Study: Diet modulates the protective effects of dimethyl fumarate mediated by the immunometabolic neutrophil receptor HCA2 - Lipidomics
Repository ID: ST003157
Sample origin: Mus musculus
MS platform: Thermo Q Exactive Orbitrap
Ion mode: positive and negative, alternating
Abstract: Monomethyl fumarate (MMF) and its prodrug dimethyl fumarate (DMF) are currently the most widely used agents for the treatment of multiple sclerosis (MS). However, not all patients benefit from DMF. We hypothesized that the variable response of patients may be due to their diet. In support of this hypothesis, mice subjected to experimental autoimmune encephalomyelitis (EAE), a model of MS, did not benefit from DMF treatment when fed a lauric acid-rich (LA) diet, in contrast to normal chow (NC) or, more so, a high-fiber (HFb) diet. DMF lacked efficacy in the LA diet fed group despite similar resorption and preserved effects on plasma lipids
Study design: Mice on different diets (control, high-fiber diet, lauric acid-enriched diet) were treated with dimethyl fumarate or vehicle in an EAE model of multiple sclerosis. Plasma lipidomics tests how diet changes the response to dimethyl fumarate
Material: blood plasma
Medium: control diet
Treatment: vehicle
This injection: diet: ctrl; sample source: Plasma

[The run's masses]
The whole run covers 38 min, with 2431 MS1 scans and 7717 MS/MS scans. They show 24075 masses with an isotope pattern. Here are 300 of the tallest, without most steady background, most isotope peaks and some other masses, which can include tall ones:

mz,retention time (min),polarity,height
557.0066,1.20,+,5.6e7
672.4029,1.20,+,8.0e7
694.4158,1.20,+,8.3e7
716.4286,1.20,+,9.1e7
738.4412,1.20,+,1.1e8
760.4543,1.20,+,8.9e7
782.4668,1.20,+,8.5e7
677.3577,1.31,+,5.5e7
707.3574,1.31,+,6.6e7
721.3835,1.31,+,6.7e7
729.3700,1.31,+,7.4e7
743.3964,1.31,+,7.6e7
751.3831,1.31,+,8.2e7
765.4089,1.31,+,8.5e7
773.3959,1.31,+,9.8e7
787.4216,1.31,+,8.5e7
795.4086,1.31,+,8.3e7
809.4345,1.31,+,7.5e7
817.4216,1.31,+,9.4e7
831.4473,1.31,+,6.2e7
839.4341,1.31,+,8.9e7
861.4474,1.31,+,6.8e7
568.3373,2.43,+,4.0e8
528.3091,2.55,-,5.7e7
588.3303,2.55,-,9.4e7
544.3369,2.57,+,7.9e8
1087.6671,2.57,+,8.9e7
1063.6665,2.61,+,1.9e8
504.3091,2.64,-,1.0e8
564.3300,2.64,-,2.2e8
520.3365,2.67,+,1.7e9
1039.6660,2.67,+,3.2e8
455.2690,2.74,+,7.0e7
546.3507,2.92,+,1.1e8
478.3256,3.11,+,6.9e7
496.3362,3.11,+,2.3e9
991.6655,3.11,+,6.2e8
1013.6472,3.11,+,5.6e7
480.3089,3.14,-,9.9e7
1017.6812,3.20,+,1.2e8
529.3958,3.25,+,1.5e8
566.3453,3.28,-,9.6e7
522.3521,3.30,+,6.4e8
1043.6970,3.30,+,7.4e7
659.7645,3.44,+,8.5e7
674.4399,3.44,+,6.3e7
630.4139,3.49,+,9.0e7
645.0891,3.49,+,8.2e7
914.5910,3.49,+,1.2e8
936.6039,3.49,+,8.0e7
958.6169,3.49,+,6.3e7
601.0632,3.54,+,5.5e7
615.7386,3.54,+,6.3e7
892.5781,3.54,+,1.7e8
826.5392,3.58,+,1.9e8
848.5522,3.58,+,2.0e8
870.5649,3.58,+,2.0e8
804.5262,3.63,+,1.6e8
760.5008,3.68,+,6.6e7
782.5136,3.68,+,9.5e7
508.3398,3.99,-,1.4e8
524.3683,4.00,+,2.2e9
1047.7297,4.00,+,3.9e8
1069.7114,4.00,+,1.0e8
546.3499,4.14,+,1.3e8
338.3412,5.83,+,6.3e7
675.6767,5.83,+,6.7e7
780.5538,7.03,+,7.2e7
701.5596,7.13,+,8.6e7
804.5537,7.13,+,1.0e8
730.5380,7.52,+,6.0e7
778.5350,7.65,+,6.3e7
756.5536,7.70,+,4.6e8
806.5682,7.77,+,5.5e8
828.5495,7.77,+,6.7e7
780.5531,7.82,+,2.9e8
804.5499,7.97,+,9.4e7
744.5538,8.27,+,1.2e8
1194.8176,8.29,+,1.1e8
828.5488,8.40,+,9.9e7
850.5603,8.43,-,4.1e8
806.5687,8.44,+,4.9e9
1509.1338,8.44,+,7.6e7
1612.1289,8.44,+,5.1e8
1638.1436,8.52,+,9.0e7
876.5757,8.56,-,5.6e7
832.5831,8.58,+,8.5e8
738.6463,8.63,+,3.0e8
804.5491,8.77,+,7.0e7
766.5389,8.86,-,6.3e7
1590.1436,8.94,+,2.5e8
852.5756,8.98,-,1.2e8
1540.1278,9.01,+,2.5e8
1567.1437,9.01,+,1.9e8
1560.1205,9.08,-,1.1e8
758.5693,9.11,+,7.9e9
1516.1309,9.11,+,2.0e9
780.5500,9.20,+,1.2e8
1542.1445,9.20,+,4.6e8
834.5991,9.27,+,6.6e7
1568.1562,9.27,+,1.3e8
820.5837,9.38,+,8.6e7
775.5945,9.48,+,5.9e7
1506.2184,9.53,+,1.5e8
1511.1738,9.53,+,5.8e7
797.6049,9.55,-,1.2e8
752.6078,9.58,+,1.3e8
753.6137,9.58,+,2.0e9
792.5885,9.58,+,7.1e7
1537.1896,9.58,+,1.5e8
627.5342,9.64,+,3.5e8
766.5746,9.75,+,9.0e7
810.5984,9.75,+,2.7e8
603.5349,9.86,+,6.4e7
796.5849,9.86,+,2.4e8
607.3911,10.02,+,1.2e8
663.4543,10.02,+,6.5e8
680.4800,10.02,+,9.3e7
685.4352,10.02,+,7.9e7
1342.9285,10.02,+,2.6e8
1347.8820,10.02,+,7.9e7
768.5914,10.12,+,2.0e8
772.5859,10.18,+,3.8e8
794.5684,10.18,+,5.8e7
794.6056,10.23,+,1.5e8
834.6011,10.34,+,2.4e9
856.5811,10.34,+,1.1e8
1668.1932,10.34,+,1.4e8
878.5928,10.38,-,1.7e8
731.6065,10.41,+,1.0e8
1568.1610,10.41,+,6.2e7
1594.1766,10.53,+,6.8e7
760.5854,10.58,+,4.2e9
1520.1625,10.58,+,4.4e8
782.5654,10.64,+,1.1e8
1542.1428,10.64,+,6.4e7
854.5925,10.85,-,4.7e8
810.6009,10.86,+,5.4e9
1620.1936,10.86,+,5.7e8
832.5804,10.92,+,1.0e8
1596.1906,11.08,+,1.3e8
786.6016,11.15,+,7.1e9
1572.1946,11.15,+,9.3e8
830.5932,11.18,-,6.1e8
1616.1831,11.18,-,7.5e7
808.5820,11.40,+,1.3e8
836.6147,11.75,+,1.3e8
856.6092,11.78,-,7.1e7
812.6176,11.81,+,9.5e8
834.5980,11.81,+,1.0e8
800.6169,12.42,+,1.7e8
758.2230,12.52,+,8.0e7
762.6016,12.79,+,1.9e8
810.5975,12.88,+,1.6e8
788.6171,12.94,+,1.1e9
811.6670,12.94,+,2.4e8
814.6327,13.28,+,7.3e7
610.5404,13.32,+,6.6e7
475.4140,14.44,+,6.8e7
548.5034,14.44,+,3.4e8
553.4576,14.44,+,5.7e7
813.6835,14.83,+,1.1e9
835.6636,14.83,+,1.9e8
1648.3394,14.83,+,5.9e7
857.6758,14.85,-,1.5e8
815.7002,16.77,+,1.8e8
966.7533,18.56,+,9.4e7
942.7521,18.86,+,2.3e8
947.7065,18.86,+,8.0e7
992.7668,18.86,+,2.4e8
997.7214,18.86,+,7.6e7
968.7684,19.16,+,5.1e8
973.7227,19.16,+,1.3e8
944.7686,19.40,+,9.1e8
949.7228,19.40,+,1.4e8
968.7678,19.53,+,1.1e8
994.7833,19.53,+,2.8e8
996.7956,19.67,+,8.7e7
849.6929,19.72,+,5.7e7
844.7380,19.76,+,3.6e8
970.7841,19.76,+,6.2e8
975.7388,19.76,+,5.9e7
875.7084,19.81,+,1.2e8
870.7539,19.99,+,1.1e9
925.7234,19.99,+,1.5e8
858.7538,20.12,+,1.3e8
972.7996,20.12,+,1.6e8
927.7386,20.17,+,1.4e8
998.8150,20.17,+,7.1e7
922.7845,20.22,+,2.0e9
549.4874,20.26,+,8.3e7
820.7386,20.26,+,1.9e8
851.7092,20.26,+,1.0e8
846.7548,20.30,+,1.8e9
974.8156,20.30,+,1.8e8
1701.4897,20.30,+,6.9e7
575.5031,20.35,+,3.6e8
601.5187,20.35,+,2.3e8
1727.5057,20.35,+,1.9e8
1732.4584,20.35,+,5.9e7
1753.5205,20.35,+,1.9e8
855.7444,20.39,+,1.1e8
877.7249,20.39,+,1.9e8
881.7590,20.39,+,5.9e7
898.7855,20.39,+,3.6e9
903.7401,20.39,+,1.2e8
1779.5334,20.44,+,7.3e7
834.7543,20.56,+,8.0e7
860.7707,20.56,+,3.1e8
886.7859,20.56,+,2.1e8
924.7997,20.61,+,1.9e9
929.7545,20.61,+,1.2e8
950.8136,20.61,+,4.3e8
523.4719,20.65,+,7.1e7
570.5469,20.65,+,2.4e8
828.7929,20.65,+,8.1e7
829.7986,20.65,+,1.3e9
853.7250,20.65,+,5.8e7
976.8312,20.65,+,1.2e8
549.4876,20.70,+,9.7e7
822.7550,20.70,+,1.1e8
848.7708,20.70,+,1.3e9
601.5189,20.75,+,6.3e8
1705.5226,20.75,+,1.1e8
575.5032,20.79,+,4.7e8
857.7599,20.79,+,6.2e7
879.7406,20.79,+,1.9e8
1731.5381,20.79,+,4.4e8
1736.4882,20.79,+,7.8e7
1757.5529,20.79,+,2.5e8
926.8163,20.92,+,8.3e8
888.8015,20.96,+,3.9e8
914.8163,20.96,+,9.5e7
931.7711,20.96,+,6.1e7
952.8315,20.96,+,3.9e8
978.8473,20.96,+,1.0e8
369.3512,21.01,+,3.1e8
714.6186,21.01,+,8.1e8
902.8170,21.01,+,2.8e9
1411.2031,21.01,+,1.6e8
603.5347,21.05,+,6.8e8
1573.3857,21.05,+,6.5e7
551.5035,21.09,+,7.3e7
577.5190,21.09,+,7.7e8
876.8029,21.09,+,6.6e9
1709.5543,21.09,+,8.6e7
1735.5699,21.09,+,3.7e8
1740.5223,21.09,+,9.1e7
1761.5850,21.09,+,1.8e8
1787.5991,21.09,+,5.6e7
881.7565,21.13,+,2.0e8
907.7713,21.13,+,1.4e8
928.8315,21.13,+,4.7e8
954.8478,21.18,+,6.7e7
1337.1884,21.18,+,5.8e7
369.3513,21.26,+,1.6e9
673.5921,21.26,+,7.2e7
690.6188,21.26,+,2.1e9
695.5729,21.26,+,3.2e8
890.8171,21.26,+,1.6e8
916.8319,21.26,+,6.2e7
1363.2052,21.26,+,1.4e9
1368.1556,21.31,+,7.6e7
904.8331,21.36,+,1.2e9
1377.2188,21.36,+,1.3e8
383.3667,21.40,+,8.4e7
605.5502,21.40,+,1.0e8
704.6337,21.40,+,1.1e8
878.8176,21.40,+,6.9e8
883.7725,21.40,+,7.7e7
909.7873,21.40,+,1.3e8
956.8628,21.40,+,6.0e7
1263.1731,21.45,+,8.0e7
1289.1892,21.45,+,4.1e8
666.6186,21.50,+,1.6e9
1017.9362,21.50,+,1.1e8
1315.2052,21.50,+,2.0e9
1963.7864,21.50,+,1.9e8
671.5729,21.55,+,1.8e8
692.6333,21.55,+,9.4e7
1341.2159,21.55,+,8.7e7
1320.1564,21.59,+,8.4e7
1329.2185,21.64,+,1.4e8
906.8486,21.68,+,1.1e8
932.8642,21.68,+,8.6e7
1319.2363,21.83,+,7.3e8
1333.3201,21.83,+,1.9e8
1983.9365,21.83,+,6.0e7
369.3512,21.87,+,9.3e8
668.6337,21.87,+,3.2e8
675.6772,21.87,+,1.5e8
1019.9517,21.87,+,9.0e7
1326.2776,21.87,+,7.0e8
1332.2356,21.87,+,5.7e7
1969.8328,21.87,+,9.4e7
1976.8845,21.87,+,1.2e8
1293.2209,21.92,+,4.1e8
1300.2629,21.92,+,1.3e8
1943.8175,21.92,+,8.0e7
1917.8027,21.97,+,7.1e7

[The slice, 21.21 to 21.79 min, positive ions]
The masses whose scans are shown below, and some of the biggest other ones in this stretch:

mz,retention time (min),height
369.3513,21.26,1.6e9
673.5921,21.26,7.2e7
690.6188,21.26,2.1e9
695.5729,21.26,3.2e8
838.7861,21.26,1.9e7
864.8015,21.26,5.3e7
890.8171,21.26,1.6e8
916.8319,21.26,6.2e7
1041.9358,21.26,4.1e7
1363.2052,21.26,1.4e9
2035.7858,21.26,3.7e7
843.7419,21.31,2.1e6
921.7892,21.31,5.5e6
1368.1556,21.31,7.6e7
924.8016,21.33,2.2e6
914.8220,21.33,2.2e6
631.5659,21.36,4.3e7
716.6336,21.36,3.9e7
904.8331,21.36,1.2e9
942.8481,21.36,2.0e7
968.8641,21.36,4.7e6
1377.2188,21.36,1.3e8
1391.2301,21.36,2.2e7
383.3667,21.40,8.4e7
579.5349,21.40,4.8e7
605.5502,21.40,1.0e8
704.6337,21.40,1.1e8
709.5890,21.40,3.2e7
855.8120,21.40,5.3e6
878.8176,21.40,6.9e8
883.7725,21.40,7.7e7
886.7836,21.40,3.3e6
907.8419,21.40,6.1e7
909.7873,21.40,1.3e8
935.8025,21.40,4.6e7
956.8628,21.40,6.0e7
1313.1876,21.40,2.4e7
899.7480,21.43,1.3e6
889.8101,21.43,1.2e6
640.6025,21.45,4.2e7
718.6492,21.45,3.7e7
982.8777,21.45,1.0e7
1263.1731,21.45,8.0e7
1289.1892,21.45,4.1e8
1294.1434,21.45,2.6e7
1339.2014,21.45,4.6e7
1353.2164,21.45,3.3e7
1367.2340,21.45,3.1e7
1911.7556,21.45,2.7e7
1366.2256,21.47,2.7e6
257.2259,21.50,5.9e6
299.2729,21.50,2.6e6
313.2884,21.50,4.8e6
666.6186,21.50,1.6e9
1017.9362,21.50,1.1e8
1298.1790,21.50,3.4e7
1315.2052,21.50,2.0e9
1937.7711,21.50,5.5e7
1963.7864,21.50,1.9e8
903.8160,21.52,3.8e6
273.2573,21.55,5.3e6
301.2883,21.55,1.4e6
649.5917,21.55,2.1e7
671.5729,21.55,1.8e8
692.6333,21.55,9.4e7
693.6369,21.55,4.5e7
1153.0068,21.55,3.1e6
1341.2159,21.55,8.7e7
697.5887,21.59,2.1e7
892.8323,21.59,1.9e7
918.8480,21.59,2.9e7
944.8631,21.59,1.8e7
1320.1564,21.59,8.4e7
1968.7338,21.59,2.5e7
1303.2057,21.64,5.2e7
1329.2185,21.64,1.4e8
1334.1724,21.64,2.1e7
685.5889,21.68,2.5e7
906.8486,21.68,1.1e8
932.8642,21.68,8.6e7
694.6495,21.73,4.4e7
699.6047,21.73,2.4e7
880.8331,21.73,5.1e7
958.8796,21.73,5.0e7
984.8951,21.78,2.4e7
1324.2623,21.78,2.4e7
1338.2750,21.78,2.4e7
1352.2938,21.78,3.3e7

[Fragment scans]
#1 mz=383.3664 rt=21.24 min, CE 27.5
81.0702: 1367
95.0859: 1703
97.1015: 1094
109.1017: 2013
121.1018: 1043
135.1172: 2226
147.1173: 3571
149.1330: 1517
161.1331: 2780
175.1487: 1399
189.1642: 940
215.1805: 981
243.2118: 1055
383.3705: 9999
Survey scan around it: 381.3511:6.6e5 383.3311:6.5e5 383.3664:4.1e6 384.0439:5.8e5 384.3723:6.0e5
The ion is C28H47+. (p = 1.00). Class: Steroids and steroid derivatives.
Assigned peaks: 81.0702 C6H9+; 95.0859 C7H11+; 97.1015 C7H13+; 109.1017 C8H13+; 121.1018 C9H13+; 135.1172 C10H15+; 147.1173 C11H15+; 149.1330 C11H17+; 161.1331 C12H17+; 175.1487 C13H19+; 189.1642 C14H21+ loss of C14H26; 215.1805 C16H23+ loss of C12H24; 243.2118 C18H27+ loss of C10H20; 383.3705 precursor

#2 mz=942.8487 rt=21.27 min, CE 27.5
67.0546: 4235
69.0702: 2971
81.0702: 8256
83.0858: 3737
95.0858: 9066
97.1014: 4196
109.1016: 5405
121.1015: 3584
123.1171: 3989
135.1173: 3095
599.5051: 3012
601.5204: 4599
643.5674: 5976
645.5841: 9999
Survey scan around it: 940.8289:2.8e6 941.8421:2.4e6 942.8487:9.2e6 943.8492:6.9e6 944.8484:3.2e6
Level 3: TG 57:4 | C60H108O6 | [M+NH4]+.
Assigned peaks: 67.0546 C5H7+; 69.0702 C5H9+; 81.0702 C6H9+; 83.0858 C6H11+; 95.0858 C7H11+; 97.1014 C7H13+; 109.1016 C8H13+; 121.1015 C9H13+; 123.1171 C9H15+; 135.1173 C10H15+; 599.5051 C39H67O4+; 601.5204 C39H69O4+; 643.5674 C42H75O4+; 645.5841 C42H77O4+

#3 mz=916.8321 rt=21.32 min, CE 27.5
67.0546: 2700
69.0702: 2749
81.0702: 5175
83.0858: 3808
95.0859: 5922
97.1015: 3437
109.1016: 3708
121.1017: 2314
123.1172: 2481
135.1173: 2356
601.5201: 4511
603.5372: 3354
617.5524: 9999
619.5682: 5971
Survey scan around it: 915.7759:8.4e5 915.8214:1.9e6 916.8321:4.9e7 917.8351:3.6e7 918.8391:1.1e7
Level 3: TG 55:3 | C58H106O6 | [M+NH4]+. Sum composition; the individual chains are not resolved.
Assigned peaks: 67.0546 C5H7+; 69.0702 C5H9+; 81.0702 C6H9+; 83.0858 C6H11+; 95.0859 C7H11+; 97.1015 C7H13+; 109.1016 C8H13+; 121.1017 C9H13+; 123.1172 C9H15+; 135.1173 C10H15+; 601.5201 C39H69O4+; 603.5372 C39H71O4+; 617.5524 C40H73O4+; 619.5682 C40H75O4+

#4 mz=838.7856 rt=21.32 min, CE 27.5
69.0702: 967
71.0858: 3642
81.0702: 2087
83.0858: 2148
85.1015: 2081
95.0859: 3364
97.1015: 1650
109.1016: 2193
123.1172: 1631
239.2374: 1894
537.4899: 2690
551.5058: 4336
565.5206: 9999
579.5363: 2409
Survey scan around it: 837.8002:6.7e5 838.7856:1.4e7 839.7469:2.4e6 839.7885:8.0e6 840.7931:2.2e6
[M+NH4]+ of TG 49:0, C52H100O6 (rule-based lipid annotation).
Assigned peaks: 69.0702 C5H9+; 71.0858 C5H11+; 81.0702 C6H9+; 83.0858 C6H11+; 85.1015 C6H13+; 95.0859 C7H11+; 97.1015 C7H13+; 109.1016 C8H13+; 123.1172 C9H15+; 239.2374 C16H31O+; 537.4899 C34H65O4+; 551.5058 C35H67O4+; 565.5206 C36H69O4+; 579.5363 C37H71O4+

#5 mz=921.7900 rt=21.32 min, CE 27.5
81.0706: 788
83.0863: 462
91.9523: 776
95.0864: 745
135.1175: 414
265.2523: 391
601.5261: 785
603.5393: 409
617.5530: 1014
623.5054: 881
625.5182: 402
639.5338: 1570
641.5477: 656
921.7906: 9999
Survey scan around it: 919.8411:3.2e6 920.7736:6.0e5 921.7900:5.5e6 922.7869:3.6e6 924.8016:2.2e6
Comes out with scan 3, and together they fit one molecule, C58H106O6, as [M+NH4]+ there and [M+Na]+ here. So this ion is probably C58H106NaO6+.
Assigned peaks: 81.0706 C6H9+; 83.0863 C6H11+; 95.0864 C7H11+; 135.1175 C10H15+; 601.5261 C39H69O4+; 623.5054 C39H68NaO4+; 921.7906 precursor

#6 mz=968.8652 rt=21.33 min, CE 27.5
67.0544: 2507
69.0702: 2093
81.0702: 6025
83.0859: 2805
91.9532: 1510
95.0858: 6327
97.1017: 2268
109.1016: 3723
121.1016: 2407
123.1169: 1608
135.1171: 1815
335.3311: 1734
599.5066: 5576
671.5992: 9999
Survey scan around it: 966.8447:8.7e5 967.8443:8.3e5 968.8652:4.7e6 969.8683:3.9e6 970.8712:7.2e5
Lipid: TG 59:5 (C62H110O6, [M+NH4]+). Sum composition; the individual chains are not resolved.
Assigned peaks: 67.0544 C5H7+; 69.0702 C5H9+; 81.0702 C6H9+; 83.0859 C6H11+; 95.0858 C7H11+; 97.1017 C7H13+; 109.1016 C8H13+; 121.1016 C9H13+; 123.1169 C9H15+; 135.1171 C10H15+; 335.3311 C23H43O+; 599.5066 C39H67O4+; 671.5992 C44H79O4+

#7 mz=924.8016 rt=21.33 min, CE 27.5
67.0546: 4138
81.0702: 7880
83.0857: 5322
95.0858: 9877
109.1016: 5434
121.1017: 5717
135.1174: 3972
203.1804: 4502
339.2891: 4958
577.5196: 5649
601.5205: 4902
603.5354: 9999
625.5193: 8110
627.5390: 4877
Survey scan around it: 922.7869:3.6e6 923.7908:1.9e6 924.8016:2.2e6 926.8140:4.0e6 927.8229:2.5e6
The ion is C59H106NO6+. (p = 1.00).
Assigned peaks: 67.0546 C5H7+; 81.0702 C6H9+; 83.0857 C6H11+; 95.0858 C7H11+; 109.1016 C8H13+; 121.1017 C9H13+; 135.1174 C10H15+; 203.1804 C15H23+; 339.2891 C21H39O3+; 577.5196 C37H69O4+; 601.5205 C39H69O4+; 603.5354 C39H71O4+; 625.5193 C41H69O4+; 627.5390 C41H71O4+

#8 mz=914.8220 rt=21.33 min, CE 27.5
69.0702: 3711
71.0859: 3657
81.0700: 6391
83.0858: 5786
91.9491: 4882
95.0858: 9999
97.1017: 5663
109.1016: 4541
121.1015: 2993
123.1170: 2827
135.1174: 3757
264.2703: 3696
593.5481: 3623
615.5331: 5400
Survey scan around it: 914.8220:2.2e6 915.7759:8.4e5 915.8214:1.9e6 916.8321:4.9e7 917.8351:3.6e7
Ion formula probably C58H108NO6+. (p = 0.80).
Assigned peaks: 69.0702 C5H9+; 71.0859 C5H11+; 81.0700 C6H9+; 83.0858 C6H11+; 95.0858 C7H11+; 97.1017 C7H13+; 109.1016 C8H13+; 121.1015 C9H13+; 123.1170 C9H15+; 135.1174 C10H15+; 264.2703 C18H34N+; 593.5481 C38H73O4+; 615.5331 C40H71O4+

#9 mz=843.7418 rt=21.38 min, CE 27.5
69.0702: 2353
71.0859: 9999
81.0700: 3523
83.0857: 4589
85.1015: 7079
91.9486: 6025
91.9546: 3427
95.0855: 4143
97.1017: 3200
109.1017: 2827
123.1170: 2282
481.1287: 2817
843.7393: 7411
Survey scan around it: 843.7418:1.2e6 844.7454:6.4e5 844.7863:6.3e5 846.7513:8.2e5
Appears at about the same time as scan 4, and together they fit one molecule, C52H100O6, as [M+NH4]+ there and [M+Na]+ here. So this ion is probably C52H100NaO6+.
Assigned peaks: 69.0702 C5H9+; 71.0859 C5H11+; 81.0700 C6H9+; 83.0857 C6H11+; 85.1015 C6H13+; 95.0855 C7H11+; 97.1017 C7H13+; 109.1017 C8H13+; 123.1170 C9H15+; 843.7393 precursor

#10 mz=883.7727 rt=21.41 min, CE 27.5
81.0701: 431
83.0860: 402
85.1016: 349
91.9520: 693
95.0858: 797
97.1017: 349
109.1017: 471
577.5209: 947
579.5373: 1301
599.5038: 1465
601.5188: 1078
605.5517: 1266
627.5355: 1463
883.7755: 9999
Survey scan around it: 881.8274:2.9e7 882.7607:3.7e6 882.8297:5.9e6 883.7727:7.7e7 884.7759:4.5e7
Likely formula C55H104O6 ([M+Na]+, ion C55H104NaO6+). (p = 0.94).
Assigned peaks: 81.0701 C6H9+; 83.0860 C6H11+; 85.1016 C6H13+; 95.0858 C7H11+; 97.1017 C7H13+; 109.1017 C8H13+; 599.5038 C37H68NaO4+; 627.5355 C39H72NaO4+; 883.7755 precursor

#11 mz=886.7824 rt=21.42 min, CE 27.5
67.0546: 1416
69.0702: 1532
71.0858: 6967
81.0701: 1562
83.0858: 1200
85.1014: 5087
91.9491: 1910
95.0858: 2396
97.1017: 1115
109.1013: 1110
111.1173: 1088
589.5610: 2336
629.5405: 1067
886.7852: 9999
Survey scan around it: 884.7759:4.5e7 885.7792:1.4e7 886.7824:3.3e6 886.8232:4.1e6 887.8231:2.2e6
The ion is C54H105NNaO6+. Another ion of the same compound would help confirm this. (p = 0.95).
Assigned peaks: 67.0546 C5H7+; 69.0702 C5H9+; 71.0858 C5H11+; 81.0701 C6H9+; 83.0858 C6H11+; 85.1014 C6H13+; 95.0858 C7H11+; 97.1017 C7H13+; 109.1013 C8H13+; 111.1173 C8H15+; 589.5610 C39H73O3+; 886.7852 precursor

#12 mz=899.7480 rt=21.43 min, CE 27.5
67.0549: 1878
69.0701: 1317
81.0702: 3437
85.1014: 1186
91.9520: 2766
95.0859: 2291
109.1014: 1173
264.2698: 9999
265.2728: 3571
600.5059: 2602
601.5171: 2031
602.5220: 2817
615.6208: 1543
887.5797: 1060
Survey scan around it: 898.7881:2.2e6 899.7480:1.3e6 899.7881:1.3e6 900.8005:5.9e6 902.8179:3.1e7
Ion formula probably C55H104KO6+. Another ion of the same compound would help confirm this.

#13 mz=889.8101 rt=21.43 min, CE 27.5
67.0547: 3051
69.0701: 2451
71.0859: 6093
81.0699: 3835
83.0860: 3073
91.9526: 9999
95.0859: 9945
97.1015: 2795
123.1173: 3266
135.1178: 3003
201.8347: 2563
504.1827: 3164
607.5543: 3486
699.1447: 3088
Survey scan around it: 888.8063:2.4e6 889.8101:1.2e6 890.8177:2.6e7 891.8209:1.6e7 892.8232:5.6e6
Ion formula probably C57H107O6+. The selected precursor is its M+2 isotope peak. (p = 0.75)

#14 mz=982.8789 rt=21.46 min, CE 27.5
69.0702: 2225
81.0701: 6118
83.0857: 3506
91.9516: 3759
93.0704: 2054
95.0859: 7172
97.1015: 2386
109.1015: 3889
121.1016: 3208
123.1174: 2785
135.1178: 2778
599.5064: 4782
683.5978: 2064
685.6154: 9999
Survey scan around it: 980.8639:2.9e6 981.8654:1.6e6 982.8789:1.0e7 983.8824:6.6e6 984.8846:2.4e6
Level 3: TG 60:5 | C63H112O6 | [M+NH4]+.
Assigned peaks: 69.0702 C5H9+; 81.0701 C6H9+; 83.0857 C6H11+; 93.0704 C7H9+; 95.0859 C7H11+; 97.1015 C7H13+; 109.1015 C8H13+; 121.1016 C9H13+; 123.1174 C9H15+; 135.1178 C10H15+; 599.5064 C39H67O4+; 683.5978 C45H79O4+; 685.6154 C45H81O4+

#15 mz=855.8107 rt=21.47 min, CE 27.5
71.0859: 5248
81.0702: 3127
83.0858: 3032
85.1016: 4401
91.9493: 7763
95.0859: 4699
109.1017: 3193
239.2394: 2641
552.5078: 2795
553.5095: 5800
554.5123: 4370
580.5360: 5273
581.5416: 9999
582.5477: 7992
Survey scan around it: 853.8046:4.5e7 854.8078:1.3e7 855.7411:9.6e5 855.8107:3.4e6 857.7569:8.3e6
Ion formula probably C52H107N2O6+. Another ion of the same compound would help confirm this. (p = 0.88).
Assigned peaks: 71.0859 C5H11+; 81.0702 C6H9+; 83.0858 C6H11+; 85.1016 C6H13+; 95.0859 C7H11+; 109.1017 C8H13+; 239.2394 C16H31O+; 554.5123 C34H68NO4+; 582.5477 C36H72NO4+

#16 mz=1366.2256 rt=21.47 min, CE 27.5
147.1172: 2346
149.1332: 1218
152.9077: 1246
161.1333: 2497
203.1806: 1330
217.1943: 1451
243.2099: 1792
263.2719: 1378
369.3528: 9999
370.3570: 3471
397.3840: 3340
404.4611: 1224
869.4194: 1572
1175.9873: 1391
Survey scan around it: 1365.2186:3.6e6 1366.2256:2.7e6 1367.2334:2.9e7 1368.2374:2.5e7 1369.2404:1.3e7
By mass alone: 161.1333 C12H17+, 149.1332 C11H17+, 147.1172 C11H15+. Formula: undetermined. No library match.

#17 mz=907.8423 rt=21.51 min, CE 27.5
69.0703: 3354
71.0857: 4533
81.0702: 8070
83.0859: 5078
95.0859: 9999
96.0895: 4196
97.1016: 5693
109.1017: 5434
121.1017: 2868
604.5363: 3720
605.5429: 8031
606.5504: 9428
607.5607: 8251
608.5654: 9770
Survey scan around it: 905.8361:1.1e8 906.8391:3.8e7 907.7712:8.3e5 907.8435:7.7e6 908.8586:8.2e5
The ion is C56H111N2O6+. Another ion of the same compound would help confirm this. (p = 0.98).
Assigned peaks: 69.0703 C5H9+; 71.0857 C5H11+; 81.0702 C6H9+; 83.0859 C6H11+; 95.0859 C7H11+; 97.1016 C7H13+; 109.1017 C8H13+; 121.1017 C9H13+; 606.5504 C38H72NO4+; 608.5654 C38H74NO4+

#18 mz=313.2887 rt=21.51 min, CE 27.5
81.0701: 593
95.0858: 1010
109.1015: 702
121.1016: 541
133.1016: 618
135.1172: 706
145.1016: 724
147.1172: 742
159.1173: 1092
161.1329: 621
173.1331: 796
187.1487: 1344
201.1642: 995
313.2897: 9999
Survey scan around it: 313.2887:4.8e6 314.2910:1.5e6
The ion is C23H37+. (p = 0.90).
Assigned peaks: 81.0701 C6H9+; 95.0858 C7H11+; 109.1015 C8H13+; 121.1016 C9H13+ loss of C14H24; 133.1016 C10H13+ loss of C13H24; 135.1172 C10H15+ loss of C13H22; 145.1016 C11H13+ loss of C12H24; 147.1172 C11H15+ loss of C12H22; 159.1173 C12H15+ loss of C11H22; 161.1329 C12H17+ loss of C11H20; 173.1331 C13H17+ loss of C10H20; 187.1487 C14H19+ loss of C9H18; 201.1642 C15H21+ loss of C8H16; 313.2897 precursor

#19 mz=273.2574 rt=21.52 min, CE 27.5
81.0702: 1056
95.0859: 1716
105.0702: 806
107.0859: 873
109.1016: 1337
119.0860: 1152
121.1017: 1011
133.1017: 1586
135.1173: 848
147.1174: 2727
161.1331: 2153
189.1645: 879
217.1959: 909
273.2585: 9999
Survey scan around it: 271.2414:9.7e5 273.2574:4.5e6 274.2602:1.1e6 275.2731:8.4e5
The ion is C20H33+. (p = 1.00).
Assigned peaks: 81.0702 C6H9+ loss of C14H24; 95.0859 C7H11+ loss of C13H22; 105.0702 C8H9+ loss of C12H24; 107.0859 C8H11+ loss of C12H22; 109.1016 C8H13+ loss of C12H20; 119.0860 C9H11+ loss of C11H22; 121.1017 C9H13+ loss of C11H20; 133.1017 C10H13+ loss of C10H20; 135.1173 C10H15+ loss of C10H18; 147.1174 C11H15+ loss of C9H18; 161.1331 C12H17+ loss of C8H16; 189.1645 C14H21+ loss of C6H12; 217.1959 C16H25+ loss of C4H8; 273.2585 precursor

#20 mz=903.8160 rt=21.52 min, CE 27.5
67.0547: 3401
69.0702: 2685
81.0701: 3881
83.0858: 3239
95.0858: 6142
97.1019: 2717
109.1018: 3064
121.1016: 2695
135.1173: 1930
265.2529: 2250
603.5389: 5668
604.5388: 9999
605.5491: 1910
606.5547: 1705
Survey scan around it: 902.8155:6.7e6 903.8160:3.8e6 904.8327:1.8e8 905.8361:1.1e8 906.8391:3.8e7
The ion is C57H108NO6+. (p = 0.96) Class: Glycerolipids. The selected precursor is its M+1 isotope peak.

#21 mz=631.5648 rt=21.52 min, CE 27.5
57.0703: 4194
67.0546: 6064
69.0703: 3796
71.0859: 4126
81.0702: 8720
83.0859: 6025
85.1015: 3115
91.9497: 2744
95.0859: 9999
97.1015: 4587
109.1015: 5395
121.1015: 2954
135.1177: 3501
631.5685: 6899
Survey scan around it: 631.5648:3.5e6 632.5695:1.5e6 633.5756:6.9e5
Ion formula probably C41H75O4+.
Assigned peaks: 57.0703 C4H9+; 67.0546 C5H7+; 69.0703 C5H9+; 71.0859 C5H11+; 81.0702 C6H9+; 83.0859 C6H11+; 85.1015 C6H13+; 95.0859 C7H11+; 97.1015 C7H13+; 109.1015 C8H13+; 121.1015 C9H13+; 135.1177 C10H15+; 631.5685 precursor

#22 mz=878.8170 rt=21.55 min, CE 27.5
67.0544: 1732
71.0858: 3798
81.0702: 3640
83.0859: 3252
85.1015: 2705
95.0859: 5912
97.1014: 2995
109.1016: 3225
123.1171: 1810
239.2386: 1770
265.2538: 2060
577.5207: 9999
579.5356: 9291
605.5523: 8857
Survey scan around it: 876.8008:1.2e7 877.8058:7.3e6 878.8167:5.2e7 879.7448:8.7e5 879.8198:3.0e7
Comes out with scan 10, and the two masses fit one molecule, C55H104O6, as [M+Na]+ there and [M+NH4]+ here. Lipid: TG 52:1 (C55H104O6, [M+NH4]+).
Assigned peaks: 67.0544 C5H7+; 71.0858 C5H11+; 81.0702 C6H9+; 83.0859 C6H11+; 85.1015 C6H13+; 95.0859 C7H11+; 97.1014 C7H13+; 109.1016 C8H13+; 123.1171 C9H15+; 239.2386 C16H31O+; 265.2538 C18H33O+; 577.5207 C37H69O4+; 579.5356 C37H71O4+; 605.5523 C39H73O4+

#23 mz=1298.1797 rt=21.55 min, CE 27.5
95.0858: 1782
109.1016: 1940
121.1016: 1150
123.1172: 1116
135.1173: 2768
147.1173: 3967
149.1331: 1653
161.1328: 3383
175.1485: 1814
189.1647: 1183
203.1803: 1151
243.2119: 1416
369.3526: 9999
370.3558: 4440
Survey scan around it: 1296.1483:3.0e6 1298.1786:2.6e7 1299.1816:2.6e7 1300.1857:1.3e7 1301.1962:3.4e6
Lipid CE 18:2 (C45H76O2, [2M+H]+); chains and positions are not fixed. Another ion of the same compound would help confirm this. (p = 0.91).
Assigned peaks: 95.0858 C7H11+; 109.1016 C8H13+; 121.1016 C9H13+; 123.1172 C9H15+; 135.1173 C10H15+; 147.1173 C11H15+; 149.1331 C11H17+; 161.1328 C12H17+; 175.1485 C13H19+; 189.1647 C14H21+; 203.1803 C15H23+; 243.2119 C18H27+; 369.3526 C27H45+

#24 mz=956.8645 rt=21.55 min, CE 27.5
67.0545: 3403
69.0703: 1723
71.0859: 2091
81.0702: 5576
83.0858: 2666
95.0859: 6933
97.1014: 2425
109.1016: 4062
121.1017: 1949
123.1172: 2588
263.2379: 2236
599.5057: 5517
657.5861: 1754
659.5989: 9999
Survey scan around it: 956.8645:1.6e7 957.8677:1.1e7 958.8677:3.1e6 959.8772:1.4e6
[M+NH4]+ of TG 58:4, C61H110O6 (rule-based lipid annotation). Only the total of carbons and double bonds is known.
Assigned peaks: 67.0545 C5H7+; 69.0703 C5H9+; 71.0859 C5H11+; 81.0702 C6H9+; 83.0858 C6H11+; 95.0859 C7H11+; 97.1014 C7H13+; 109.1016 C8H13+; 121.1017 C9H13+; 123.1172 C9H15+; 263.2379 C18H31O+; 599.5057 C39H67O4+; 657.5861 C43H77O4+; 659.5989 C43H79O4+

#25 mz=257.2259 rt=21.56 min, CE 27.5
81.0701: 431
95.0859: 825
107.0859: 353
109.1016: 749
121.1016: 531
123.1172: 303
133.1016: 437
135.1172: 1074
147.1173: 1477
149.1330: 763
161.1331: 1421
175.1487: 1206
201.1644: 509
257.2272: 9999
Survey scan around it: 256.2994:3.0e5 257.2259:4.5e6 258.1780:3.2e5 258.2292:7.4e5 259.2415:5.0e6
The ion is C19H29+. (p = 1.00).
Assigned peaks: 81.0701 C6H9+ loss of C13H20; 95.0859 C7H11+ loss of C12H18; 107.0859 C8H11+ loss of C11H18; 109.1016 C8H13+ loss of C11H16; 121.1016 C9H13+ loss of C10H16; 123.1172 C9H15+ loss of C10H14; 133.1016 C10H13+ loss of C9H16; 135.1172 C10H15+ loss of C9H14; 147.1173 C11H15+ loss of C8H14; 149.1330 C11H17+ loss of C8H12; 161.1331 C12H17+ loss of C7H12; 175.1487 C13H19+ loss of C6H10; 201.1644 C15H21+ loss of C4H8; 257.2272 precursor
Structure candidates, most likely first: Androstane-3,17-diol, CC12CCC3C(CCC4CC(O)CCC43C)C1CCC2O as [M+H-2H2O]+ 0.17; CC12CCCC1C1CC=C3CC(O)CCC3(C)C1CC2 as [M+H-H2O]+ 0.09; CC12CCCC=C1CCC1C2CCC2(C)C(O)CCC12 as [M+H-H2O]+ 0.09; something else 0.65

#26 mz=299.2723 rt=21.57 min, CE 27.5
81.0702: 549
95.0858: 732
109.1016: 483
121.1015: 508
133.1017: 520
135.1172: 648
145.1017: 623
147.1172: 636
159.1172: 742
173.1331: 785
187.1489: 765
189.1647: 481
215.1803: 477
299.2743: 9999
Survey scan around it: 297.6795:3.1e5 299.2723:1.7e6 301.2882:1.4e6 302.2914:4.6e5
The ion is C22H35+. (p = 0.98).
Assigned peaks: 81.0702 C6H9+; 95.0858 C7H11+; 109.1016 C8H13+ loss of C14H22; 121.1015 C9H13+ loss of C13H22; 133.1017 C10H13+ loss of C12H22; 135.1172 C10H15+ loss of C12H20; 145.1017 C11H13+ loss of C11H22; 147.1172 C11H15+ loss of C11H20; 159.1172 C12H15+ loss of C10H20; 173.1331 C13H17+ loss of C9H18; 187.1489 C14H19+ loss of C8H16; 189.1647 C14H21+ loss of C8H14; 215.1803 C16H23+ loss of C6H12; 299.2743 precursor

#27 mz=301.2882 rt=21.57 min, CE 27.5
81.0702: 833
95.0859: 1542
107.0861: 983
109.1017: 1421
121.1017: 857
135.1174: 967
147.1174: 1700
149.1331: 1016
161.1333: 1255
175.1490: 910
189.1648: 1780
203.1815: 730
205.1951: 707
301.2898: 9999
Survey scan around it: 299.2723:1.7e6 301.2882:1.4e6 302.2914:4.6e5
The ion is C22H37+. (p = 0.97).
Assigned peaks: 81.0702 C6H9+; 95.0859 C7H11+; 107.0861 C8H11+ loss of C14H26; 109.1017 C8H13+ loss of C14H24; 121.1017 C9H13+ loss of C13H24; 135.1174 C10H15+ loss of C12H22; 147.1174 C11H15+ loss of C11H22; 149.1331 C11H17+ loss of C11H20; 161.1333 C12H17+ loss of C10H20; 175.1490 C13H19+ loss of C9H18; 189.1648 C14H21+ loss of C8H16; 203.1815 C15H23+ loss of C7H14; 205.1951 C15H25+ loss of C7H12; 301.2898 precursor

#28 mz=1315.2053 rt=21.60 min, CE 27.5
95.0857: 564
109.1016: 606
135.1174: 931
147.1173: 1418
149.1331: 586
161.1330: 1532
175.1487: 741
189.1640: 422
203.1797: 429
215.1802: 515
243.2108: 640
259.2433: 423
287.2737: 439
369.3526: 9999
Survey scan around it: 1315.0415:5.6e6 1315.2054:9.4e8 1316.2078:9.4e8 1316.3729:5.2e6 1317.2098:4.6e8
Elutes with scan 23, and the two masses fit one molecule, C45H76O2, as [2M+H]+ there and [2M+NH4]+ here. Lipid CE 18:2 (C45H76O2, [2M+NH4]+); chains and positions are not fixed. Another ion of the same compound would help confirm this. (p = 0.91).
Assigned peaks: 95.0857 C7H11+; 109.1016 C8H13+; 135.1174 C10H15+; 147.1173 C11H15+; 149.1331 C11H17+; 161.1330 C12H17+; 175.1487 C13H19+; 189.1640 C14H21+; 203.1797 C15H23+; 215.1802 C16H23+; 243.2108 C18H27+; 259.2433 C19H31+; 287.2737 C21H35+; 369.3526 C27H45+

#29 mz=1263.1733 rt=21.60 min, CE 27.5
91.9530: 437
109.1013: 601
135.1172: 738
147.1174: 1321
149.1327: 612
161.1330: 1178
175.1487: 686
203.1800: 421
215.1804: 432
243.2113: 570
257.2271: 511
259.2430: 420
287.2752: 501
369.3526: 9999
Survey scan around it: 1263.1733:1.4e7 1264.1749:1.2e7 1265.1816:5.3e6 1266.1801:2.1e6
Lipid CE 16:1 (C43H74O2, [2M+NH4]+); chains and positions are not fixed. Another ion of the same compound would help confirm this. (p = 0.91).
Assigned peaks: 109.1013 C8H13+; 135.1172 C10H15+; 147.1174 C11H15+; 149.1327 C11H17+; 161.1330 C12H17+; 175.1487 C13H19+; 203.1800 C15H23+; 215.1804 C16H23+; 243.2113 C18H27+; 257.2271 C19H29+; 259.2430 C19H31+; 287.2752 C21H35+; 369.3526 C27H45+

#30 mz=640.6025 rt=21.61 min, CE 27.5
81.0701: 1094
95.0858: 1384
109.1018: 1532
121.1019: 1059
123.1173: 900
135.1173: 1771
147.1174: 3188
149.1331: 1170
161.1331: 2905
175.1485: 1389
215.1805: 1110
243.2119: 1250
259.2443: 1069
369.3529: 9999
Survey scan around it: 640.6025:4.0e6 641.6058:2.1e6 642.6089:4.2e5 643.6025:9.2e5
Elutes with scan 29, and together they fit one molecule, C43H74O2, as [2M+NH4]+ there and [M+NH4]+ here. CE 16:1, C43H74O2, [M+NH4]+; cholesteryl ester by its class-specific fragments.
Assigned peaks: 81.0701 C6H9+; 95.0858 C7H11+; 109.1018 C8H13+; 121.1019 C9H13+; 123.1173 C9H15+; 135.1173 C10H15+; 147.1174 C11H15+; 149.1331 C11H17+; 161.1331 C12H17+; 175.1485 C13H19+; 215.1805 C16H23+; 243.2119 C18H27+; 259.2443 C19H31+; 369.3529 C27H45+

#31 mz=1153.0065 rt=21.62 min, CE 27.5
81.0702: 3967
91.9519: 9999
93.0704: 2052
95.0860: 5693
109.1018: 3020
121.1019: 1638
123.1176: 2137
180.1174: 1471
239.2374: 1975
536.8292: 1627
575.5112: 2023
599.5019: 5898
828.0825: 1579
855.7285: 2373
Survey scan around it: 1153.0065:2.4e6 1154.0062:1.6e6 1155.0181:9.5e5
By mass alone: 123.1176 C9H15+, 121.1019 C9H13+, 109.1018 C8H13+, 95.0860 C7H11+, 93.0704 C7H9+, 81.0702 C6H9+. Formula: undetermined. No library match.

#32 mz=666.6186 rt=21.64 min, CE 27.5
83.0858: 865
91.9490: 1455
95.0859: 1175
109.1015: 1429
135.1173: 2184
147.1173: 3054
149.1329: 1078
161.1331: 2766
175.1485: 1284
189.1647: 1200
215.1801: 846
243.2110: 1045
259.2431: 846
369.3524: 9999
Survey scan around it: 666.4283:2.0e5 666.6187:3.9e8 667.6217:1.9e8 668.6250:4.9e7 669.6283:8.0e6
Comes out with scan 23, and the two masses fit one molecule, C45H76O2, as [2M+H]+ there and [M+NH4]+ here. CE 18:2, C45H76O2, [M+NH4]+; cholesteryl ester by its class-specific fragments. The chain is known only by its carbons and double bonds.
Assigned peaks: 83.0858 C6H11+; 95.0859 C7H11+; 109.1015 C8H13+; 135.1173 C10H15+; 147.1173 C11H15+; 149.1329 C11H17+; 161.1331 C12H17+; 175.1485 C13H19+; 189.1647 C14H21+; 215.1801 C16H23+; 243.2110 C18H27+; 259.2431 C19H31+; 369.3524 C27H45+

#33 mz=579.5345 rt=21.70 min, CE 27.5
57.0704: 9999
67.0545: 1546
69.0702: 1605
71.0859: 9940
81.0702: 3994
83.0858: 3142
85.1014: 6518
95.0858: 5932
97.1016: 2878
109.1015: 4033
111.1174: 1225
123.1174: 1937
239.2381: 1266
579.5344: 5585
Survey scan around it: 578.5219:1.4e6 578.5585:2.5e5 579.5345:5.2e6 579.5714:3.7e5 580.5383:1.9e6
Comes out with scan 22, whose fragments include this mass, so it may be a piece broken off in the ion source. Without that clue: The ion is C37H71O4+. (p = 1.00).
Assigned peaks: 57.0704 C4H9+; 67.0545 C5H7+; 69.0702 C5H9+; 71.0859 C5H11+; 81.0702 C6H9+; 83.0858 C6H11+; 85.1014 C6H13+; 95.0858 C7H11+; 97.1016 C7H13+; 109.1015 C8H13+; 111.1174 C8H15+; 123.1174 C9H15+; 239.2381 C16H31O+; 579.5344 precursor

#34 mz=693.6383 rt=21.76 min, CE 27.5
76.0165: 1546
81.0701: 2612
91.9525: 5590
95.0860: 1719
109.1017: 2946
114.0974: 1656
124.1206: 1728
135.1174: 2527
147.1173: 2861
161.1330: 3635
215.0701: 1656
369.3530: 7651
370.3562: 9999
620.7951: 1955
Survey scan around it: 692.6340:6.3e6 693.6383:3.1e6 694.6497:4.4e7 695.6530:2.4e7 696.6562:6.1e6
Ion formula probably C47H82NO2+. The selected precursor is its M+1 isotope peak. (p = 0.82)

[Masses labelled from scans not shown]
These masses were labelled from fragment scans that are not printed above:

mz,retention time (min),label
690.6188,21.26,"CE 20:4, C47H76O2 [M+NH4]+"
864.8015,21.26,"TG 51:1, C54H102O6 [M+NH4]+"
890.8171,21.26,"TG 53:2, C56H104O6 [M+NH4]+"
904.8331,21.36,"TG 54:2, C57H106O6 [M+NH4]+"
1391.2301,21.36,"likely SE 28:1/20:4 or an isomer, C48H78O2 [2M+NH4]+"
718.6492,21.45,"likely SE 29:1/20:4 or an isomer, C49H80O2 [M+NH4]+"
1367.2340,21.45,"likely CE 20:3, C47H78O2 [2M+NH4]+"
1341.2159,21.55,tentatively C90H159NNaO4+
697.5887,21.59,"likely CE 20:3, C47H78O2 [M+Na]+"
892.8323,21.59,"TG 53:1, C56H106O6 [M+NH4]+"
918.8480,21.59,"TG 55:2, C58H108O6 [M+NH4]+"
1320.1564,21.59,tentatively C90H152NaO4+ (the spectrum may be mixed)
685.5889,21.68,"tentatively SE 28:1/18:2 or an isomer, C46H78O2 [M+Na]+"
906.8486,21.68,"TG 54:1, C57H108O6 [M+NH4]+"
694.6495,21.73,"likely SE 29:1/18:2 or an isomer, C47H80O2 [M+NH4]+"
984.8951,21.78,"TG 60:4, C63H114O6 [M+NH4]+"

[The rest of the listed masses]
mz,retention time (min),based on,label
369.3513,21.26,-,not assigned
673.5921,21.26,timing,probably [M+H]+ of the molecule that gives 690.6188 (CE 20:4)
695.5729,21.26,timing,probably [M+Na]+ of the molecule that gives 690.6188 (CE 20:4)
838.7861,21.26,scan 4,"TG 49:0, C52H100O6 [M+NH4]+"
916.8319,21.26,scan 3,"TG 55:3, C58H106O6 [M+NH4]+"
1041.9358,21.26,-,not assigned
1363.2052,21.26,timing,probably [2M+NH4]+ of the molecule that gives 690.6188 (CE 20:4)
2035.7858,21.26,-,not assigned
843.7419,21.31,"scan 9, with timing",probably [M+Na]+ of the molecule that gives 838.7861 (TG 49:0)
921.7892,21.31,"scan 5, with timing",probably [M+Na]+ of the molecule that gives 916.8319 (TG 55:3)
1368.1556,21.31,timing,probably [2M+Na]+ of the molecule that gives 690.6188 (CE 20:4)
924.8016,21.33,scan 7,C59H106NO6+
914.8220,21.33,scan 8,tentatively C58H108NO6+
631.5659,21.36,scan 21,tentatively C41H75O4+
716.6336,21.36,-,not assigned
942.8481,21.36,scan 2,"TG 57:4, C60H108O6 [M+NH4]+"
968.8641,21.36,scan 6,"TG 59:5, C62H110O6 [M+NH4]+"
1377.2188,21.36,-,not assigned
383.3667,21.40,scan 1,C28H47+
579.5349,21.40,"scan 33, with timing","C37H71O4+, probably an in-source fragment of the molecule that gives 878.8176 (TG 52:1)"
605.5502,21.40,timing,probably an in-source fragment of the molecule that gives 878.8176 (TG 52:1)
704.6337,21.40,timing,probably [M+NH4]+ of the molecule that gives 1391.2301 (likely SE 28:1/20:4 or an isomer)
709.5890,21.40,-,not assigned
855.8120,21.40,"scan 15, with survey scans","probably an isotope peak of 852.8018, and not the ion that its scan alone suggests"
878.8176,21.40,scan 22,"TG 52:1, C55H104O6 [M+NH4]+"
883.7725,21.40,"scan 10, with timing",probably [M+Na]+ of the molecule that gives 878.8176 (TG 52:1)
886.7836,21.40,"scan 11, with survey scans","probably an isotope peak of 883.7725, and not the ion that its scan alone suggests"
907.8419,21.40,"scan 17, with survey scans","probably an isotope peak of 904.8331, and not the ion that its scan alone suggests"
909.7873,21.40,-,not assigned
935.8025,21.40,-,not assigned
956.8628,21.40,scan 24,"TG 58:4, C61H110O6 [M+NH4]+"
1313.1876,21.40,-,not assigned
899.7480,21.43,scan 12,tentatively C55H104KO6+
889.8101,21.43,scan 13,perhaps an isotope peak of C57H107O6+
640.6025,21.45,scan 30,"CE 16:1, C43H74O2 [M+NH4]+"
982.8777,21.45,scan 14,"TG 60:5, C63H112O6 [M+NH4]+"
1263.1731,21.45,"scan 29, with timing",probably [2M+NH4]+ of the molecule that gives 640.6025 (CE 16:1)
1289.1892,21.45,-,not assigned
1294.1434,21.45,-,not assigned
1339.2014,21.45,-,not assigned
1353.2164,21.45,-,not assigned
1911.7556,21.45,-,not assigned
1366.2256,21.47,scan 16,not assigned
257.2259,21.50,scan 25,C19H29+
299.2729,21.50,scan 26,C22H35+
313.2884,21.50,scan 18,C23H37+
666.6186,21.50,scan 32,"CE 18:2, C45H76O2 [M+NH4]+"
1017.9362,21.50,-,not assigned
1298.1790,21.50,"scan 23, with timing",probably [2M+H]+ of the molecule that gives 666.6186 (CE 18:2)
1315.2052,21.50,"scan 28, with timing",probably [2M+NH4]+ of the molecule that gives 666.6186 (CE 18:2)
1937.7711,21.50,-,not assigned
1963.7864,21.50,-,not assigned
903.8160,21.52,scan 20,perhaps an isotope peak of C57H108NO6+
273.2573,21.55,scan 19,C20H33+
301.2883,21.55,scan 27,C22H37+
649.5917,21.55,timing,probably [M+H]+ of the molecule that gives 666.6186 (CE 18:2)
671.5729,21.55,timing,probably [M+Na]+ of the molecule that gives 666.6186 (CE 18:2)
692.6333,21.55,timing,probably [M+NH4]+ of the molecule that gives 697.5887 (likely CE 20:3)
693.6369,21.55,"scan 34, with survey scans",probably an isotope peak of 692.6333
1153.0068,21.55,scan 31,not assigned
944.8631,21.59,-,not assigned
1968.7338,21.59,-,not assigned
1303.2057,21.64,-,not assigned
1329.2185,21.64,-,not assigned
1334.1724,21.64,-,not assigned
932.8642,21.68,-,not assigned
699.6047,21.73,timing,probably [M+Na]+ of the molecule that gives 694.6495 (likely SE 29:1/18:2 or an isomer)
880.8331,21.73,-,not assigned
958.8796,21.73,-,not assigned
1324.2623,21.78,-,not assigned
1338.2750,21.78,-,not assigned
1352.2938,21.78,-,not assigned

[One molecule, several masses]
- At 21.26 min, 2 masses probably come from one molecule, TG 55:3 (C58H106O6): 916.8319 [M+NH4]+ and 921.7892 [M+Na]+.
- At 21.26 min, 2 masses probably come from one molecule, TG 49:0 (C52H100O6): 838.7861 [M+NH4]+ and 843.7419 [M+Na]+.
- At 21.26 min, 5 masses probably come from one molecule, CE 20:4 (C47H76O2): 690.6188 [M+NH4]+, 673.5921 [M+H]+, 695.5729 [M+Na]+, 1368.1556 [2M+Na]+ and 1363.2052 [2M+NH4]+.
- At 21.36 min, 2 masses probably come from one molecule, likely SE 28:1/20:4 or an isomer (C48H78O2): 1391.2301 [2M+NH4]+ and 704.6337 [M+NH4]+.
- At 21.40 min, 4 masses probably come from one molecule, TG 52:1 (C55H104O6): 878.8176 [M+NH4]+, 883.7725 [M+Na]+, 579.5349 fragment and 605.5502 fragment.
- At 21.45 min, 2 masses probably come from one molecule, CE 16:1 (C43H74O2): 640.6025 [M+NH4]+ and 1263.1731 [2M+NH4]+.
- At 21.50 min, 5 masses probably come from one molecule, CE 18:2 (C45H76O2): 666.6186 [M+NH4]+, 649.5917 [M+H]+, 671.5729 [M+Na]+, 1298.1790 [2M+H]+ and 1315.2052 [2M+NH4]+.
- At 21.59 min, 2 masses probably come from one molecule, likely CE 20:3 (C47H78O2): 697.5887 [M+Na]+ and 692.6333 [M+NH4]+.
- At 21.73 min, 2 masses probably come from one molecule, likely SE 29:1/18:2 or an isomer (C47H80O2): 694.6495 [M+NH4]+ and 699.6047 [M+Na]+.